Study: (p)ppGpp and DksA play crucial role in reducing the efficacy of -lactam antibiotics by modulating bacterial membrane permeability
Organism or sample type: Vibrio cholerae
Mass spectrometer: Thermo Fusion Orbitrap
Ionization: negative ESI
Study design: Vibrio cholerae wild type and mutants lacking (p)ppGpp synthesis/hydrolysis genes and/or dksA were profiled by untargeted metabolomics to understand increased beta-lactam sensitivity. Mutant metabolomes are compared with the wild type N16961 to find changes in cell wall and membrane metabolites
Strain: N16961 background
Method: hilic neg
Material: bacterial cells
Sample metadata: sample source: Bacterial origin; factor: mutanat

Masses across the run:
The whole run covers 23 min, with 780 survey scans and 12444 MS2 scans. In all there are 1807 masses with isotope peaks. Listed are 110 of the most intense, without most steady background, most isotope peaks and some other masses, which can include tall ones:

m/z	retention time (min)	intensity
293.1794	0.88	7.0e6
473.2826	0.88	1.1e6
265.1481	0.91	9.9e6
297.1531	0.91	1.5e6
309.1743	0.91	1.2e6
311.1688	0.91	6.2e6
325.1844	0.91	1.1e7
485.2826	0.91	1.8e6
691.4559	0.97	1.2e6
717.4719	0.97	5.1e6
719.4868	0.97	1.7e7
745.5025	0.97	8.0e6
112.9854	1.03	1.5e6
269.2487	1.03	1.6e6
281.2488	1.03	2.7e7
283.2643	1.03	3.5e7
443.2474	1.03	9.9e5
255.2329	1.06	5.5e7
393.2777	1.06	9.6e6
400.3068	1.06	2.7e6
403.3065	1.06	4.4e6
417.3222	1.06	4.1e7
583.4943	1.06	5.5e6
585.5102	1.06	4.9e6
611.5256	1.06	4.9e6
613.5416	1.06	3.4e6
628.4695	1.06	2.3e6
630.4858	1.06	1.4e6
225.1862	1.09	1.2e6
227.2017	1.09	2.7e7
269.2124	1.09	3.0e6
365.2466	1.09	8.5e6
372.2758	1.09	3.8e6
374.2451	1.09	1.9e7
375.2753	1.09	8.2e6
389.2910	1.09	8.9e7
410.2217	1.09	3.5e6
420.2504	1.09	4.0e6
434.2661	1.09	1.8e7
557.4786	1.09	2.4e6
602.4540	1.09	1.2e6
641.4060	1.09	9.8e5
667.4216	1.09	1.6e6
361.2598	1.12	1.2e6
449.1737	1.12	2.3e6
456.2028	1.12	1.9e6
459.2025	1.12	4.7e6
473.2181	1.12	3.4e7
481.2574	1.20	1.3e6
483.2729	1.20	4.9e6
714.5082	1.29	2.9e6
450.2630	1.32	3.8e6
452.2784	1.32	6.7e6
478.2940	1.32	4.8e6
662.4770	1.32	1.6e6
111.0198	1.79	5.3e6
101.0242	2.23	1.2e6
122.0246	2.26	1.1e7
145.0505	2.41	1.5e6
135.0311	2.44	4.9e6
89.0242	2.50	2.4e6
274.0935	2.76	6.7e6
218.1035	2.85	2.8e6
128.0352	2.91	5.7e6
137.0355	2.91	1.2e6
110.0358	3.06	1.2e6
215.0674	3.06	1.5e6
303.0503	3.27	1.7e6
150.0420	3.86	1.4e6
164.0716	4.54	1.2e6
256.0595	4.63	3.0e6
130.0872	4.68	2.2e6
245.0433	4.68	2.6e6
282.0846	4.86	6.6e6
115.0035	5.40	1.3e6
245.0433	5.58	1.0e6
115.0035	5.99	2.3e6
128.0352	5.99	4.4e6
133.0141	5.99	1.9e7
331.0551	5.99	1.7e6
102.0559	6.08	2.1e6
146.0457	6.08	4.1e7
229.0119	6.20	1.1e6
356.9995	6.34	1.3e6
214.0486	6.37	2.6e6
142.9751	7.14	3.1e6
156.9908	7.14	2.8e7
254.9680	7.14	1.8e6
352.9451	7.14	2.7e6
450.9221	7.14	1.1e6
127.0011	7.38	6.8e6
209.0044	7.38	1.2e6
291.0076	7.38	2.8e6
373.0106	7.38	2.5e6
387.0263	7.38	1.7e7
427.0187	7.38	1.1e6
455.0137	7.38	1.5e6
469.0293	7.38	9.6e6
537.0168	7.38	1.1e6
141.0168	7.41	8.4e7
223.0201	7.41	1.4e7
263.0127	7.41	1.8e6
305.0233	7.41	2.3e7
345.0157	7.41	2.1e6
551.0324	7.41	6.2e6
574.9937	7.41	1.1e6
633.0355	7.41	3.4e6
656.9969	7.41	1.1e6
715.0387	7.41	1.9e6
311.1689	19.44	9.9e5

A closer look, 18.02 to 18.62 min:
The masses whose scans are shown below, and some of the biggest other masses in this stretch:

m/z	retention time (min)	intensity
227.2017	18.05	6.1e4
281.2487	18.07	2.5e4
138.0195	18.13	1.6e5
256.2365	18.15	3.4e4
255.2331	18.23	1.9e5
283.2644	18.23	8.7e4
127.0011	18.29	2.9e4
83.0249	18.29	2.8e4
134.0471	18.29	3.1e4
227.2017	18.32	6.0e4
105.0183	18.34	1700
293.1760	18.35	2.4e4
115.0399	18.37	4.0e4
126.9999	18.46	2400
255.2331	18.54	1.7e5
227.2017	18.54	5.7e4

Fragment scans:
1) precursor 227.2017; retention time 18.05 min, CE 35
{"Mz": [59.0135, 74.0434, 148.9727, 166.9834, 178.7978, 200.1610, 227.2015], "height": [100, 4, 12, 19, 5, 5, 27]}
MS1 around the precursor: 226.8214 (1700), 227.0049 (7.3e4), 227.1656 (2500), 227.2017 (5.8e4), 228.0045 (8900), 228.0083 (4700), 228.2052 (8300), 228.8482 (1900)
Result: Likely formula C14H28O2 ([M-H]-, ion C14H27O2-). Class: Fatty Acyls.
Structure candidates for C14H28O2 [M-H]-, most likely first: Dodecyl acetate, CCCCCCCCCCCCOC(C)=O, p=0.11 | Myristic acid, CCCCCCCCCCCCCC(=O)O, p=0.10 | other, p=0.79
Annotated peaks: 59.0135: C2H3O2- (loss of C12H24) | 227.2015: precursor

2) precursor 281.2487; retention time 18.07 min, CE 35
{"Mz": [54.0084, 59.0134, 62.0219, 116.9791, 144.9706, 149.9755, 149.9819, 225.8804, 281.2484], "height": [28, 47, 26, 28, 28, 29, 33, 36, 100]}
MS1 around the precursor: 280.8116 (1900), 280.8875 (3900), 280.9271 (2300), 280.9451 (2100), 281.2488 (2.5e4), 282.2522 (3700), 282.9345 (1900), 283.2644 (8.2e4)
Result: Tentative composition C18H33O2-. Much of the strong signal is not assigned to this ion.

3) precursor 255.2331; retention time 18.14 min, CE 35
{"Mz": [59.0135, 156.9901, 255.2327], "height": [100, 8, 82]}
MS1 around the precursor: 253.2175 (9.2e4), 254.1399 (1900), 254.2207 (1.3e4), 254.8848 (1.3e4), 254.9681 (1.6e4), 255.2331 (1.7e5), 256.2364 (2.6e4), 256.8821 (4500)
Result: Composition C16H31O2-; not identified further.
Structure candidates for C16H32O2 [M-H]-, most likely first: Tetradecyl acetate, CCCCCCCCCCCCCCOC(C)=O, p=0.13 | tetradecan-2-yl acetate, CCCCCCCCCCCCC(C)OC(C)=O, p=0.03 | other, p=0.84
Annotated peaks: 59.0135: C2H3O2- (loss of C14H28) | 255.2327: precursor

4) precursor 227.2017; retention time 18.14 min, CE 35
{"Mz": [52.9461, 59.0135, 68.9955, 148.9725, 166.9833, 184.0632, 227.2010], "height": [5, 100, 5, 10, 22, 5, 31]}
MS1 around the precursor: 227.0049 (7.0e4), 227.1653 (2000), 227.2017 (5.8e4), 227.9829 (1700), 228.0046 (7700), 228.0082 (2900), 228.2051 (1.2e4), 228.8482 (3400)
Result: Likely formula C14H28O2 ([M-H]-, ion C14H27O2-). Class: Fatty Acyls.
Structure candidates for C14H28O2 [M-H]-, most likely first: Dodecyl acetate, CCCCCCCCCCCCOC(C)=O, p=0.11 | Myristic acid, CCCCCCCCCCCCCC(=O)O, p=0.10 | other, p=0.79
Annotated peaks: 59.0135: C2H3O2- (loss of C12H24) | 227.2010: precursor

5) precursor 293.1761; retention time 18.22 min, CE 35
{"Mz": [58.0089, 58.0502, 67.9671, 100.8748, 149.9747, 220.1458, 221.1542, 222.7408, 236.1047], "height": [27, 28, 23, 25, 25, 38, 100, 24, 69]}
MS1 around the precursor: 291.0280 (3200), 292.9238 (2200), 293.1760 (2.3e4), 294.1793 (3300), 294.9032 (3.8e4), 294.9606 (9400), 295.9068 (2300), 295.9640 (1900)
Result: Composition C17H25O4-; not identified further.
Annotated peaks: 220.1458: C14H20O2-• | 221.1542: C14H21O2- (loss of C3H4O2) | 236.1047: C13H16O4-•

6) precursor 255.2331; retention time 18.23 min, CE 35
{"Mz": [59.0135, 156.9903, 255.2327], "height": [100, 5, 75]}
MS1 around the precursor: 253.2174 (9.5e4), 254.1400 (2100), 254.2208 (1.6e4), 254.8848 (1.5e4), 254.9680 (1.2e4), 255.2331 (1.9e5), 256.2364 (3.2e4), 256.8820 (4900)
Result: Composition C16H31O2-; not identified further.
Structure candidates for C16H32O2 [M-H]-, most likely first: Tetradecyl acetate, CCCCCCCCCCCCCCOC(C)=O, p=0.13 | tetradecan-2-yl acetate, CCCCCCCCCCCCC(C)OC(C)=O, p=0.03 | other, p=0.84
Annotated peaks: 59.0135: C2H3O2- (loss of C14H28) | 255.2327: precursor

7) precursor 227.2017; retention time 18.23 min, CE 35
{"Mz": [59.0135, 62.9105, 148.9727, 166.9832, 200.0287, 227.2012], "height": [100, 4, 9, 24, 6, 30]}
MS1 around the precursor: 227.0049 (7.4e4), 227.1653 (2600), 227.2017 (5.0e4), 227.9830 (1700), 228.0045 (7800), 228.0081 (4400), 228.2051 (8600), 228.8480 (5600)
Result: Likely formula C14H28O2 ([M-H]-, ion C14H27O2-). Class: Fatty Acyls.
Structure candidates for C14H28O2 [M-H]-, most likely first: Dodecyl acetate, CCCCCCCCCCCCOC(C)=O, p=0.11 | Myristic acid, CCCCCCCCCCCCCC(=O)O, p=0.10 | other, p=0.79
Annotated peaks: 59.0135: C2H3O2- (loss of C12H24) | 227.2012: precursor

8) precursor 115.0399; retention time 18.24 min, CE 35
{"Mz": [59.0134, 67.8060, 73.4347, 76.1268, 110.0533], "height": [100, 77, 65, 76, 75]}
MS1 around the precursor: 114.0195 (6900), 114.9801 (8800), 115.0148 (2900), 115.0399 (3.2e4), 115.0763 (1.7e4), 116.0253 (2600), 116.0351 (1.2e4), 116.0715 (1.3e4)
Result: Composition C5H7O3-; not identified further. A better scan would help confirm this. Much of the strong signal is not assigned to this ion. The spectrum may be mixed.

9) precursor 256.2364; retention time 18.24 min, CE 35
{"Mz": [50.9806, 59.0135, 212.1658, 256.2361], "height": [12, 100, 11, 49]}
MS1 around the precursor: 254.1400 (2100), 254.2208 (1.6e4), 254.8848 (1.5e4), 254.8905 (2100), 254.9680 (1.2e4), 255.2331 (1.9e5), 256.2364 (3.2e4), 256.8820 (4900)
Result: Composition C16H31O2-; not identified further. The selected precursor is its M+1 isotope peak.

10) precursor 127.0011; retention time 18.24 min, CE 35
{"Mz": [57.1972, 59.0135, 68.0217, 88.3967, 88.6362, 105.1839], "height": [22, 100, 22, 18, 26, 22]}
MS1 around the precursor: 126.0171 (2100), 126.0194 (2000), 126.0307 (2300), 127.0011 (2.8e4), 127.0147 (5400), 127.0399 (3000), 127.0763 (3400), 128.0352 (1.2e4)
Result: Composition C3H4NaO4-; not identified further. Another ion of the same compound would help confirm this. Much of the strong signal is not assigned to this ion.

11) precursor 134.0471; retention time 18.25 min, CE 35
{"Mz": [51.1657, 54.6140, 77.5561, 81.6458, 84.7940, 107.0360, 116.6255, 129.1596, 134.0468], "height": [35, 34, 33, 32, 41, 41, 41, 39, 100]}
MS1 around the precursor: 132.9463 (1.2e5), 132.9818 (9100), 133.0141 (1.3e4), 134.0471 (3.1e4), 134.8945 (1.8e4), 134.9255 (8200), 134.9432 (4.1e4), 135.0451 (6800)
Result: Composition C5H4N5-; not identified further. A better scan would help confirm this. Much of the strong signal is not assigned to this ion.

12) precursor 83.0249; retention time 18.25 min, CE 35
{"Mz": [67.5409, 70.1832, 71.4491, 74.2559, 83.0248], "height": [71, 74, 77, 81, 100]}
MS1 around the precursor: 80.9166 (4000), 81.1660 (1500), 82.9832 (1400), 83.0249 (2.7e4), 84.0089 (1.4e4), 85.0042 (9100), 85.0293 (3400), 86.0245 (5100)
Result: Tentative composition C3H3N2O-. A better scan would help confirm this. Much of the strong signal is not assigned to this ion.

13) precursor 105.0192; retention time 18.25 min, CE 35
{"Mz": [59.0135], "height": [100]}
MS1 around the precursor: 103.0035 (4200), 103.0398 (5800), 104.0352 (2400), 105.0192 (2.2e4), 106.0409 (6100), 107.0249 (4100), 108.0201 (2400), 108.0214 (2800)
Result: Composition C3H5O4-; not identified further. A better scan would help confirm this.
Annotated peaks: 59.0135: C2H3O2- (loss of CH2O2)

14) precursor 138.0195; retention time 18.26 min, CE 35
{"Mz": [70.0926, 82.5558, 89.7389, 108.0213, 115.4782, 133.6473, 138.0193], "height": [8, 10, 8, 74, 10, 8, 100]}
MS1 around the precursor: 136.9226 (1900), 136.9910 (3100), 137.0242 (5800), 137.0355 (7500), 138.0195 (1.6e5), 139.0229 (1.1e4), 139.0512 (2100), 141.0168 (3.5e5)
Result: Composition C6H4NO3-; not identified further. A better scan would help confirm this.

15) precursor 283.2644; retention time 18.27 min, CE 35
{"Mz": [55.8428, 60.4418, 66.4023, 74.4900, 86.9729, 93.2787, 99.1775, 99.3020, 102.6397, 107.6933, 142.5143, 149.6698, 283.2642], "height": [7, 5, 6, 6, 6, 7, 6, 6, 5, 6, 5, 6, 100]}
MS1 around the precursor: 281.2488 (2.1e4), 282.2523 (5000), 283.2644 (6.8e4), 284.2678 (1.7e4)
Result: Tentative composition C18H35O2-. A better scan would help confirm this.

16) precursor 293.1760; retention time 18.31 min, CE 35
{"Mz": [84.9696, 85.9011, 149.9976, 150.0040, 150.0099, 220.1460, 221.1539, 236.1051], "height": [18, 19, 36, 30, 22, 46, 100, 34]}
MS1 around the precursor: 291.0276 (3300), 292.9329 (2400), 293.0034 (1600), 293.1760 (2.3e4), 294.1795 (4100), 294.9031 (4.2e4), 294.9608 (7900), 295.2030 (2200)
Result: Composition C17H25O4-; not identified further.
Annotated peaks: 220.1460: C14H20O2-• | 221.1539: C14H21O2- (loss of C3H4O2) | 236.1051: C13H16O4-•

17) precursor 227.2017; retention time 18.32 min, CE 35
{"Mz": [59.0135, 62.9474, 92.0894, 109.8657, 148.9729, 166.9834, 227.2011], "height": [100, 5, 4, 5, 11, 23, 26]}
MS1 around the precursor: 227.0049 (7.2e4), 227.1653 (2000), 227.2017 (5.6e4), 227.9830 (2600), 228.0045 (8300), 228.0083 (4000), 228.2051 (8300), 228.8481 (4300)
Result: Likely formula C14H28O2 ([M-H]-, ion C14H27O2-). Class: Fatty Acyls.
Structure candidates for C14H28O2 [M-H]-, most likely first: Dodecyl acetate, CCCCCCCCCCCCOC(C)=O, p=0.11 | Myristic acid, CCCCCCCCCCCCCC(=O)O, p=0.10 | other, p=0.79
Annotated peaks: 59.0135: C2H3O2- (loss of C12H24) | 227.2011: precursor

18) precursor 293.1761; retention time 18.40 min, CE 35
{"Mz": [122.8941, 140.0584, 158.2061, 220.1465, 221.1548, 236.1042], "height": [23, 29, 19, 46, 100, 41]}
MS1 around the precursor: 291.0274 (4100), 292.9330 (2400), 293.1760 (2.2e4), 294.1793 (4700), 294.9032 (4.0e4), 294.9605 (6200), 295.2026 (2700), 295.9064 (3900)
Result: Composition C17H25O4-; not identified further.
Annotated peaks: 220.1465: C14H20O2-• | 221.1548: C14H21O2- (loss of C3H4O2) | 236.1042: C13H16O4-•

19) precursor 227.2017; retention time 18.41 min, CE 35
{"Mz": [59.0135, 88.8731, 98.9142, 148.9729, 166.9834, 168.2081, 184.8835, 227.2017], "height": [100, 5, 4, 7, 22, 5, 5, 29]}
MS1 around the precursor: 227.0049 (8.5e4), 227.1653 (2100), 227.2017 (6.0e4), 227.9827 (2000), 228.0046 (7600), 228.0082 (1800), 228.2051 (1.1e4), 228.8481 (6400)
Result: Likely formula C14H28O2 ([M-H]-, ion C14H27O2-). Class: Fatty Acyls.
Structure candidates for C14H28O2 [M-H]-, most likely first: Dodecyl acetate, CCCCCCCCCCCCOC(C)=O, p=0.11 | Myristic acid, CCCCCCCCCCCCCC(=O)O, p=0.10 | other, p=0.79
Annotated peaks: 59.0135: C2H3O2- (loss of C12H24) | 227.2017: precursor

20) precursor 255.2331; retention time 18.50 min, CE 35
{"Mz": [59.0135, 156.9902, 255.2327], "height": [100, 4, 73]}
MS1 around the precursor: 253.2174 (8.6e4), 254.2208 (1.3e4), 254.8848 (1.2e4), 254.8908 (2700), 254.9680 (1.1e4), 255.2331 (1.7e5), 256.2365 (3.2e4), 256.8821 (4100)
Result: Likely formula C16H32O2 ([M-H]-, ion C16H31O2-). Class: Fatty Acyls.
Annotated peaks: 59.0135: C2H3O2- (loss of C14H28) | 255.2327: precursor

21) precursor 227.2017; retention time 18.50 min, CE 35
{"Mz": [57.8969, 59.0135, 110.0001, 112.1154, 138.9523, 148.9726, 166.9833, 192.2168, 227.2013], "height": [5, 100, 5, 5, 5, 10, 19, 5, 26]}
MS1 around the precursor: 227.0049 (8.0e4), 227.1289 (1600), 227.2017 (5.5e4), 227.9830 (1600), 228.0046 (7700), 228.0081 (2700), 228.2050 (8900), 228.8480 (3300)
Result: Likely formula C14H28O2 ([M-H]-, ion C14H27O2-). Class: Fatty Acyls.
Structure candidates for C14H28O2 [M-H]-, most likely first: Dodecyl acetate, CCCCCCCCCCCCOC(C)=O, p=0.11 | Myristic acid, CCCCCCCCCCCCCC(=O)O, p=0.10 | other, p=0.79
Annotated peaks: 59.0135: C2H3O2- (loss of C12H24) | 227.2013: precursor

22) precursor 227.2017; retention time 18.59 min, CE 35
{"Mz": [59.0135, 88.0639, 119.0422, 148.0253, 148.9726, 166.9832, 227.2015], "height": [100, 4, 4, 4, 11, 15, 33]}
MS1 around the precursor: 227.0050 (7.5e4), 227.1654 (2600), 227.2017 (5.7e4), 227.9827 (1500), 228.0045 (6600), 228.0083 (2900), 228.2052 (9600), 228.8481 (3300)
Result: Likely formula C14H28O2 ([M-H]-, ion C14H27O2-). Class: Fatty Acyls.
Structure candidates for C14H28O2 [M-H]-, most likely first: Dodecyl acetate, CCCCCCCCCCCCOC(C)=O, p=0.11 | Myristic acid, CCCCCCCCCCCCCC(=O)O, p=0.10 | other, p=0.79
Annotated peaks: 59.0135: C2H3O2- (loss of C12H24) | 227.2015: precursor

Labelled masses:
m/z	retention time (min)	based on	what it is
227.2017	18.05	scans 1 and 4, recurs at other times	probably C14H28O2 [M-H]- (perhaps background, or a peak's tail)
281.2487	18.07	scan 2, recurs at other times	tentatively C18H33O2- (the spectrum may be mixed) (perhaps background, or a peak's tail)
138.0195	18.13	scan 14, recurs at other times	probably C6H4NO3- (perhaps background, or a peak's tail)
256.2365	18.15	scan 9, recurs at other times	perhaps an isotope peak of C16H31O2- (perhaps background, or a peak's tail)
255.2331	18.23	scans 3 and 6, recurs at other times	C16H31O2- (perhaps background, or a peak's tail)
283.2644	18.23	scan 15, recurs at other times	tentatively C18H35O2- (perhaps background, or a peak's tail)
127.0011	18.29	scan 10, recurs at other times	probably C3H4NaO4- (the spectrum may be mixed) (perhaps background, or a peak's tail)
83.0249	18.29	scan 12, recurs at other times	tentatively C3H3N2O- (the spectrum may be mixed) (perhaps background, or a peak's tail)
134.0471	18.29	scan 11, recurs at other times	probably C5H4N5- (the spectrum may be mixed) (perhaps background, or a peak's tail)
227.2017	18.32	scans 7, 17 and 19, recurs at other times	probably C14H28O2 [M-H]- (perhaps background, or a peak's tail)
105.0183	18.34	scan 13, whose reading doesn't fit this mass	not assigned
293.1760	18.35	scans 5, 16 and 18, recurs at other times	C17H25O4- (perhaps background, or a peak's tail)
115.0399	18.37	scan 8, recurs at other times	probably C5H7O3- (the spectrum may be mixed) (perhaps background, or a peak's tail)
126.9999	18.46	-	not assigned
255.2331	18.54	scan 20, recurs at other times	probably C16H32O2 [M-H]- (perhaps background, or a peak's tail)
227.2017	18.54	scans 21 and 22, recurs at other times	probably C14H28O2 [M-H]- (perhaps background, or a peak's tail)